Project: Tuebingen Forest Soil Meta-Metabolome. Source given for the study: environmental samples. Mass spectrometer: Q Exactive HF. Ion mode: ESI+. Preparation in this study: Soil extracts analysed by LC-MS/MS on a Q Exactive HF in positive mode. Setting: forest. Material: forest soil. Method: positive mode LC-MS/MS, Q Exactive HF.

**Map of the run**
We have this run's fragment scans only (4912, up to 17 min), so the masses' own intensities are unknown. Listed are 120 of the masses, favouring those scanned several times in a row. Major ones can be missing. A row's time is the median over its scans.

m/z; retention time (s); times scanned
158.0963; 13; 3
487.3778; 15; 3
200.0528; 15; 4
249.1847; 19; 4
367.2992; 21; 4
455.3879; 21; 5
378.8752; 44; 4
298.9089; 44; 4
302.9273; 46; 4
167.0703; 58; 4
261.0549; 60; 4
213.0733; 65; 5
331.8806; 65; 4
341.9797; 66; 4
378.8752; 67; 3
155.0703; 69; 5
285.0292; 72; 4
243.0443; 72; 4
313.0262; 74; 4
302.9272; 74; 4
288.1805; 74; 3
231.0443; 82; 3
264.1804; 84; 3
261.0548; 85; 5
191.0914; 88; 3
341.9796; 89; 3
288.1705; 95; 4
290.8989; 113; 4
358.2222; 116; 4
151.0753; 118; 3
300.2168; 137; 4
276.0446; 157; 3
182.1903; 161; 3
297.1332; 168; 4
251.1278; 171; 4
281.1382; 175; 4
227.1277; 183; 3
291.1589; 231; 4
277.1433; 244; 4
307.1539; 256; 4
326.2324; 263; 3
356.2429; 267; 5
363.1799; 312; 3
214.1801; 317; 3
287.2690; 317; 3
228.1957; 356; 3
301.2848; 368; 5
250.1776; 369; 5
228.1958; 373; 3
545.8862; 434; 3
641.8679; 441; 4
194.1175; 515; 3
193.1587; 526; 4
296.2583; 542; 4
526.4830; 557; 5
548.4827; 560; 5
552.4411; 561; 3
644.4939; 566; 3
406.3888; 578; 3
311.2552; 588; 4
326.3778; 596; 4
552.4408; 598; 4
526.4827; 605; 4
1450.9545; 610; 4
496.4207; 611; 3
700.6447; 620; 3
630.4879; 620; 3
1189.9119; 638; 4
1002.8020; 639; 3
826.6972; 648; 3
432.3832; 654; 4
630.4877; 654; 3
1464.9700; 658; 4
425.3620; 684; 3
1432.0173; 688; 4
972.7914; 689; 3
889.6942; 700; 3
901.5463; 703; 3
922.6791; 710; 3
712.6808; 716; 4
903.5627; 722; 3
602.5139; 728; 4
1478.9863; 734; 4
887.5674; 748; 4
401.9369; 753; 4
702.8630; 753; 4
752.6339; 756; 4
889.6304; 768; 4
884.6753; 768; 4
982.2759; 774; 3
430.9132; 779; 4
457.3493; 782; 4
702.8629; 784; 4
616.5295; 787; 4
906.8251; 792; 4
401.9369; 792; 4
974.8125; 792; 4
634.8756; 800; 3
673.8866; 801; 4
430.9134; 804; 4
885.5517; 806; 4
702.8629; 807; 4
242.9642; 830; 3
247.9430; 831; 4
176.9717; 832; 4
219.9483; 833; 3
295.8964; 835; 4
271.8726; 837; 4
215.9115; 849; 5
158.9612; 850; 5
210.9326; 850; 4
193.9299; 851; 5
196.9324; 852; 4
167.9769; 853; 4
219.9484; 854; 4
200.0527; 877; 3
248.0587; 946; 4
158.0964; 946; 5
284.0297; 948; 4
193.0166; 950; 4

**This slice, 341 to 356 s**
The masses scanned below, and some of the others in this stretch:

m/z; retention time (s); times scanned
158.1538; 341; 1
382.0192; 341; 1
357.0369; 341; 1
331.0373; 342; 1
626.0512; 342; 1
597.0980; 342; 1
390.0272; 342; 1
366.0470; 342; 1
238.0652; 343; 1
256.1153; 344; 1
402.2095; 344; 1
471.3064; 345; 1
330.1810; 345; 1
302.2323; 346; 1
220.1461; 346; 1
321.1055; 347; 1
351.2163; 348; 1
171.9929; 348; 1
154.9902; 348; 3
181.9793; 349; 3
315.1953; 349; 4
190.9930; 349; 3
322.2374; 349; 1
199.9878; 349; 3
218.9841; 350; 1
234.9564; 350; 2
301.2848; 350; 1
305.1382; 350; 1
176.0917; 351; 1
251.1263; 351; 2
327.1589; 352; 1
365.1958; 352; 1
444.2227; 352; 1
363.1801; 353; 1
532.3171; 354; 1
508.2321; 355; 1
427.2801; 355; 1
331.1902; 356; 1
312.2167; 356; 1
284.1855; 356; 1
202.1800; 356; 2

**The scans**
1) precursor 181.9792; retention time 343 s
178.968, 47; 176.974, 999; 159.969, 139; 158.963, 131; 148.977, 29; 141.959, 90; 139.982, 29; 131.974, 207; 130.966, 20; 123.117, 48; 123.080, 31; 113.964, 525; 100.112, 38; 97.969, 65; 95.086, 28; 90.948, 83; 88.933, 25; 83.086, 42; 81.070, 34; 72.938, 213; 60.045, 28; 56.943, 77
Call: Reads as inorganic or metal-containing ion. (p = 0.80)

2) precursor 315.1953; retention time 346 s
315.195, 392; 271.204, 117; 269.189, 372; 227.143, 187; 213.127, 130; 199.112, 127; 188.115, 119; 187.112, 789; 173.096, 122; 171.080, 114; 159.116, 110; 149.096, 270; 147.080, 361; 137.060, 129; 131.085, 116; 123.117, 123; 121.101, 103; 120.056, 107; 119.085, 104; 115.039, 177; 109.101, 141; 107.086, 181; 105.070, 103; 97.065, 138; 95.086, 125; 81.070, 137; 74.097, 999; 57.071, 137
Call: Ion formula C20H27O3+; adduct and structure open. (p = 1.00). Class: Prenol lipids.
Fragment ions: 57.071 C4H9+; 81.070 C6H9+; 95.086 C7H11+; 97.065 C6H9O+; 105.070 C8H9+; 107.086 C8H11+; 109.101 C8H13+; 115.039 C5H7O3+; 119.085 C9H11+ (loss of C11H16O3); 123.117 C9H15+ (loss of C11H12O3); 131.085 C10H11+ (loss of C10H16O3); 137.060 C8H9O2+ (loss of C12H18O); 147.080 C10H11O+ (loss of C10H16O2); 149.096 C10H13O+ (loss of C10H14O2); 171.080 C12H11O+ (loss of C8H16O2); 173.096 C12H13O+ (loss of C8H14O2); 187.112 C13H15O+ (loss of C7H12O2); 199.112 C14H15O+ (loss of C6H12O2); 213.127 C15H17O+ (loss of C5H10O2); 227.143 C16H19O+ (loss of C4H8O2); 315.195 C20H27O3+ precursor

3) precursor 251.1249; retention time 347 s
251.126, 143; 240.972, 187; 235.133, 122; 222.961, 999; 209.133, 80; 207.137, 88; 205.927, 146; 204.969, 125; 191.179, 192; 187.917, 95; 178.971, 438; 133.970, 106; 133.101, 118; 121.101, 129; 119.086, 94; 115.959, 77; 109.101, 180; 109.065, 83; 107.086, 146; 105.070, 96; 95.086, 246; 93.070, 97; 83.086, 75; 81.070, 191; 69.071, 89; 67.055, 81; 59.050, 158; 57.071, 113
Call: Tentative composition C12H20NaO4+. This spectrum alone may not be enough to confirm it. Some main peaks are unassigned, so the spectrum may be mixed.

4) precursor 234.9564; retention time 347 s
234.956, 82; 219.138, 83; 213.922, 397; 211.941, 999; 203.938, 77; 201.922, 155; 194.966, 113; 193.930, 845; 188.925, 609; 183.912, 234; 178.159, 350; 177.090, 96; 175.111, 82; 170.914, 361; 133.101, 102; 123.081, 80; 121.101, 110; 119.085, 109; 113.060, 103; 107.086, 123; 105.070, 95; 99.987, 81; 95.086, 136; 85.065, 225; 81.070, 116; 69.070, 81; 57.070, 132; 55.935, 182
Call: Likely iron adduct ion: FeC5H8N2O3Cl+. (p = 0.69)

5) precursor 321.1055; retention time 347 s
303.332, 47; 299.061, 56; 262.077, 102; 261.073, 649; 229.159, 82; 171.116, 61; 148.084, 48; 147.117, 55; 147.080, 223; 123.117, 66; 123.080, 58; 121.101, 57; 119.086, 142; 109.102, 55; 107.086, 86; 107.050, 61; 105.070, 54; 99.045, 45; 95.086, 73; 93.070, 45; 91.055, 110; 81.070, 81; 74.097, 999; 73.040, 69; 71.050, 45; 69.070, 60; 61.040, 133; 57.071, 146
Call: By mass alone: 123.080 C8H11O+, 119.086 C9H11+, 109.102 C8H13+, 107.086 C8H11+, 107.050 C7H7O+, 105.070 C8H9+, 95.086 C7H11+, 81.070 C6H9+, 74.097 C4H12N+, 69.070 C5H9+.

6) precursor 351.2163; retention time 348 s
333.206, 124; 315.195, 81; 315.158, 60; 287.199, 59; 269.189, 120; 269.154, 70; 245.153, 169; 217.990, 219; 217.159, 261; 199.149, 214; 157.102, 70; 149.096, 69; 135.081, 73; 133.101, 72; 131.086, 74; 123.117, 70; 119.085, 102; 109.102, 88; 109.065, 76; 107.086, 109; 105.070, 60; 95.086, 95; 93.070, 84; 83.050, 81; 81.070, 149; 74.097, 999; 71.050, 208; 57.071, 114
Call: C20H31O5+; most likely C20H30O5 as [M+H]+. No structure assigned.

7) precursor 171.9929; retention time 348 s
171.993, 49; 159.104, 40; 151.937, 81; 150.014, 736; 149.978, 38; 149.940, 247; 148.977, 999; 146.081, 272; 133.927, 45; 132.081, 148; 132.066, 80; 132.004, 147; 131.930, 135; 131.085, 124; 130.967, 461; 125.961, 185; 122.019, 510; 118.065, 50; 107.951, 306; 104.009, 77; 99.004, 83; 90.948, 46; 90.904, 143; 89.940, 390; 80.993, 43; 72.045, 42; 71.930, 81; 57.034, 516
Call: Reads as inorganic or metal-containing ion. (p = 0.80)

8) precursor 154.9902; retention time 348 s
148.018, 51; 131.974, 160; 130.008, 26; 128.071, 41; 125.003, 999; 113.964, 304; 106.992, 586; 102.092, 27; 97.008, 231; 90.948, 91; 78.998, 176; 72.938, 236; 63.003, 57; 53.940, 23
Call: Likely iron adduct ion: FeC4H7N2O+. This scan alone may not settle the call. (p = 0.89)

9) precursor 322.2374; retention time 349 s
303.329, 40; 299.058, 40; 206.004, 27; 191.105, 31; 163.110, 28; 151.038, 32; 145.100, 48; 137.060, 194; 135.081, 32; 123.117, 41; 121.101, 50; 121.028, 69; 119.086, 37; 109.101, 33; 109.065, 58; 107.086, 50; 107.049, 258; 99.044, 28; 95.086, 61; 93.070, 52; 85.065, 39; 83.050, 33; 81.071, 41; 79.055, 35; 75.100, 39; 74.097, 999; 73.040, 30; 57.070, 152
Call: Ion formula C19H32NO3+; adduct and structure open. (p = 1.00).
Fragment ions: 57.070 C4H9+; 81.071 C6H9+; 93.070 C7H9+; 95.086 C7H11+; 107.049 C7H7O+; 107.086 C8H11+; 109.065 C7H9O+; 121.028 C7H5O2+; 123.117 C9H15+ (loss of C10H17NO3); 137.060 C8H9O2+ (loss of C11H23NO)

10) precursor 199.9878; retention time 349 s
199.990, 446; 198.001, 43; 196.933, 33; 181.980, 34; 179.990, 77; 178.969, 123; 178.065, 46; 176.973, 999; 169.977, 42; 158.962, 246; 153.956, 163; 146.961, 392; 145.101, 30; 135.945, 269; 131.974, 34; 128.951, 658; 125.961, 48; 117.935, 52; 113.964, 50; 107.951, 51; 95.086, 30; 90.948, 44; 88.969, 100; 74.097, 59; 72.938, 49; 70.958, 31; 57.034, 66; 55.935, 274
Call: Reads as inorganic or metal-containing ion. (p = 0.80)

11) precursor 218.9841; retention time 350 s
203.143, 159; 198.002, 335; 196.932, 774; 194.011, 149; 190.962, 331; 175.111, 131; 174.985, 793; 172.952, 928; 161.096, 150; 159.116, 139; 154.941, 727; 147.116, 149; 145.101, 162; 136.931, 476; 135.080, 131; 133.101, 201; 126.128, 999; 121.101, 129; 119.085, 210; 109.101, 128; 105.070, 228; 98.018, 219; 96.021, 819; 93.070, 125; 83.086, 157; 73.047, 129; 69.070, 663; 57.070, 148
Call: No confident match or formula.

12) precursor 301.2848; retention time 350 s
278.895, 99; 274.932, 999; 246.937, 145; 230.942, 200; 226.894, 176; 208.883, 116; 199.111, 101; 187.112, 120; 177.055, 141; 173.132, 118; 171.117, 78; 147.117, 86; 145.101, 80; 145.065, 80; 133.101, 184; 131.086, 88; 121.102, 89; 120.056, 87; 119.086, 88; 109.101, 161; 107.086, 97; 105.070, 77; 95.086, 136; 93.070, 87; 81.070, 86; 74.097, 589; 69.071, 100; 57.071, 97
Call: Tentative composition C17H37N2O2+. This spectrum alone may not be enough to confirm it. Some main peaks are unassigned, so the spectrum may be mixed.

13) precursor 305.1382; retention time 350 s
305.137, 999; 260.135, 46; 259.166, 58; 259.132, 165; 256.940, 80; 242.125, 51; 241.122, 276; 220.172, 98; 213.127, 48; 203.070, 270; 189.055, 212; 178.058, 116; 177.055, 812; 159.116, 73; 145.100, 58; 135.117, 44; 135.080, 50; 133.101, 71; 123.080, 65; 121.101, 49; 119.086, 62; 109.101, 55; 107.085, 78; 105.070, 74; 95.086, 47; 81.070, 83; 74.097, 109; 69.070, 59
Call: C17H21O5+; most likely C17H20O5 as [M+H]+. No structure assigned. (p = 0.88).
Chance of each structure for C17H20O5 [M+H]+: CC1(C(=O)O)CCCC2(C)c3ccc(O)c(O)c3C(=O)CC12 (in silico): 0.07; CC1(C(=O)O)CCCC2(C)c3cc(O)c(O)cc3C(=O)CC12 (in silico): 0.05; something else: 0.88
Fragment ions: 69.070 C5H9+; 81.070 C6H9+; 95.086 C7H11+; 105.070 C8H9+; 107.085 C8H11+ (loss of C9H10O5); 109.101 C8H13+ (loss of C9H8O5); 119.086 C9H11+ (loss of C8H10O5); 123.080 C8H11O+ (loss of C9H10O4); 135.080 C9H11O+ (loss of C8H10O4); 135.117 C10H15+ (loss of C7H6O5); 177.055 C10H9O3+ (loss of C7H12O2); 189.055 C11H9O3+ (loss of C6H12O2); 203.070 C12H11O3+ (loss of C5H10O2); 213.127 C15H17O+ (loss of C2H4O4); 241.122 C16H17O2+ (loss of CH2O2 + H2O); 259.132 C16H19O3+ (loss of CH2O2); 305.137 C17H21O5+ precursor

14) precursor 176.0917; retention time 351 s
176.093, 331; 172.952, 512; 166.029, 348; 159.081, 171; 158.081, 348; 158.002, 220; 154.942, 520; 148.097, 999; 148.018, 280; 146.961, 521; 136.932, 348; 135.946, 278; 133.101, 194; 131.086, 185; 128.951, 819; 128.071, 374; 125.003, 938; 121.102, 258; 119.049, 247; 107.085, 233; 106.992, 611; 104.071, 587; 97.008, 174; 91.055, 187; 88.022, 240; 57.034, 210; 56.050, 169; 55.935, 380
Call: C7H14NO4+; most likely C7H13NO4 as [M+H]+. No structure assigned. Some main peaks are unassigned, so the spectrum may be mixed.

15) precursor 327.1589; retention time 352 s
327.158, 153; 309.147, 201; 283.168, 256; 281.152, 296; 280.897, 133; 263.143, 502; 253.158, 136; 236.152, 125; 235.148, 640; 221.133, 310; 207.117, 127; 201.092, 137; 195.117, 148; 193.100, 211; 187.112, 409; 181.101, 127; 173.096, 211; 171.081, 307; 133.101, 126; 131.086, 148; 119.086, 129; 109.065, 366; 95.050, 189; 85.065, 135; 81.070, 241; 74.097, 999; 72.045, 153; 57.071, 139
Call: Ion formula C20H23O4+; adduct and structure open. (p = 0.99).
Fragment ions: 57.071 C4H9+; 81.070 C6H9+; 85.065 C5H9O+; 95.050 C6H7O+; 109.065 C7H9O+; 119.086 C9H11+; 131.086 C10H11+ (loss of C10H12O4); 171.081 C12H11O+ (loss of C8H12O3); 173.096 C12H13O+ (loss of C8H10O3); 181.101 C14H13+ (loss of C6H10O4); 187.112 C13H15O+ (loss of C7H8O3); 195.117 C15H15+ (loss of C5H8O4); 201.092 C13H13O2+ (loss of C7H10O2); 207.117 C16H15+ (loss of C4H8O4); 221.133 C17H17+ (loss of C3H6O4); 235.148 C18H19+ (loss of C2H4O4); 263.143 C19H19O+ (loss of CH2O2 + H2O); 327.158 C20H23O4+ precursor

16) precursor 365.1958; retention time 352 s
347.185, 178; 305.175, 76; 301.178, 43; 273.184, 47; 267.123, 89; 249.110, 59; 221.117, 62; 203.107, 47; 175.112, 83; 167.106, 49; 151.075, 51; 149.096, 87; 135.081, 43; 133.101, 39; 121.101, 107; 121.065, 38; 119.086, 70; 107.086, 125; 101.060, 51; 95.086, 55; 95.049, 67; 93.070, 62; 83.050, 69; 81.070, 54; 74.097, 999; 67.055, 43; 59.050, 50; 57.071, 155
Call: C20H29O6+; most likely C20H28O6 as [M+H]+. No structure assigned. Some main peaks are unassigned, so the spectrum may be mixed.

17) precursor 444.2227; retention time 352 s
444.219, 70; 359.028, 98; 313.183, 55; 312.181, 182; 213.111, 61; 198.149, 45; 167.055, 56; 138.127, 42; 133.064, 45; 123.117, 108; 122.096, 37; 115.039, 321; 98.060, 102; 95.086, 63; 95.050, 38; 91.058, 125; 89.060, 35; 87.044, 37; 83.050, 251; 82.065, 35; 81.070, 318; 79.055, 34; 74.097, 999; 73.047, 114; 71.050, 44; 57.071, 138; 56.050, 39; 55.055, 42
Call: Tentative formulas, best first: C21H34NO9+, score 0.54. If C21H34NO9+: peaks explained: 312.181 C16H26NO5+, 198.149 C11H20NO2+, 167.055 C5H11O6+, 133.064 C9H9O+, 123.117 C9H15+, 115.039 C5H7O3+, 95.086 C7H11+, 83.050 C5H7O+, 81.070 C6H9+, 71.050 C4H7O+, 57.071 C4H9+, 55.055 C4H7+. Losses from the precursor: C5H8O4 to 312.181.

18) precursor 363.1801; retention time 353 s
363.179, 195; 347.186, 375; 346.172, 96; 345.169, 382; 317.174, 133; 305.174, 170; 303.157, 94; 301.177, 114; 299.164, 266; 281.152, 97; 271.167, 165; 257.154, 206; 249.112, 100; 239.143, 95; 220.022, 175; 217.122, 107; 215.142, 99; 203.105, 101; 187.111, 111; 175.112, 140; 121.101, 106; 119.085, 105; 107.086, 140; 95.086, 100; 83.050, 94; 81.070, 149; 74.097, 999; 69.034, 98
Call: C20H27O6+; most likely C20H26O6 as [M+H]+. No structure assigned.

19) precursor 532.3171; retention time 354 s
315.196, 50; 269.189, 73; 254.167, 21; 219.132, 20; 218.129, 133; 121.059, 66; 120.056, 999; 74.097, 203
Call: By mass alone: 120.056 C6H6N3+, 74.097 C4H12N+.

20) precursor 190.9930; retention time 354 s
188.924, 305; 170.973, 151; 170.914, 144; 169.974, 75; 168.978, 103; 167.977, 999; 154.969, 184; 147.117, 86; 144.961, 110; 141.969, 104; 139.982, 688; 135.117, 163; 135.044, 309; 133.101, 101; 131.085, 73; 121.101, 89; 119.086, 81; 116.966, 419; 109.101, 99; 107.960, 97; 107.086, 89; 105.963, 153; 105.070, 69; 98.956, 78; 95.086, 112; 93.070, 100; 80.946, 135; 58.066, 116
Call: Reads as inorganic or metal-containing ion. (p = 0.80)

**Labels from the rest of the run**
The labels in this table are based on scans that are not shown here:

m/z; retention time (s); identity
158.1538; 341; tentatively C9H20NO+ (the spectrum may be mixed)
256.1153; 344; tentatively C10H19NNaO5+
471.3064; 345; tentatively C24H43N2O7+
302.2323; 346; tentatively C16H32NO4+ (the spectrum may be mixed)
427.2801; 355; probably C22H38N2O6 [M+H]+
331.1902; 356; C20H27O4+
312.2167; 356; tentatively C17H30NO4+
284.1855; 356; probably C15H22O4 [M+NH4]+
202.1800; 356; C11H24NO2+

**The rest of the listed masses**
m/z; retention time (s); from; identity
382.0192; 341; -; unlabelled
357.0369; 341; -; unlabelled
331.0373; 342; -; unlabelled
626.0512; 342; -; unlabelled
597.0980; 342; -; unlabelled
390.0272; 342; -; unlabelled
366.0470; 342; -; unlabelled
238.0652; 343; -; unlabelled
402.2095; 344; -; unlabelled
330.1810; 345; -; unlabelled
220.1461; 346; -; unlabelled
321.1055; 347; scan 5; unlabelled
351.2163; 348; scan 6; probably C20H30O5 [M+H]+
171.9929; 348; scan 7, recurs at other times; probably an inorganic or metal-containing ion (perhaps background, or a peak's tail)
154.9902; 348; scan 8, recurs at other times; probably an iron adduct ion (perhaps background, or a peak's tail)
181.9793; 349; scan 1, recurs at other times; probably an inorganic or metal-containing ion (perhaps background, or a peak's tail)
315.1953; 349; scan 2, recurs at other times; C20H27O3+ (perhaps background, or a peak's tail)
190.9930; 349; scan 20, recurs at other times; probably an inorganic or metal-containing ion (perhaps background, or a peak's tail)
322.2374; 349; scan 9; C19H32NO3+
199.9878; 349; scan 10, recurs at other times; probably an inorganic or metal-containing ion (perhaps background, or a peak's tail)
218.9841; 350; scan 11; unlabelled
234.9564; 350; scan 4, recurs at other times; probably an iron adduct ion (perhaps background, or a peak's tail)
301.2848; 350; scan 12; tentatively C17H37N2O2+ (the spectrum may be mixed)
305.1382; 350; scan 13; probably C17H20O5 [M+H]+
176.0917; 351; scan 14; probably C7H13NO4 [M+H]+ (the spectrum may be mixed)
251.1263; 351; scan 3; tentatively C12H20NaO4+ (the spectrum may be mixed)
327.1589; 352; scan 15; C20H23O4+
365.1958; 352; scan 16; probably C20H28O6 [M+H]+ (the spectrum may be mixed)
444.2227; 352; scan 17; unlabelled
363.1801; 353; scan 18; probably C20H26O6 [M+H]+
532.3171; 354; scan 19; unlabelled
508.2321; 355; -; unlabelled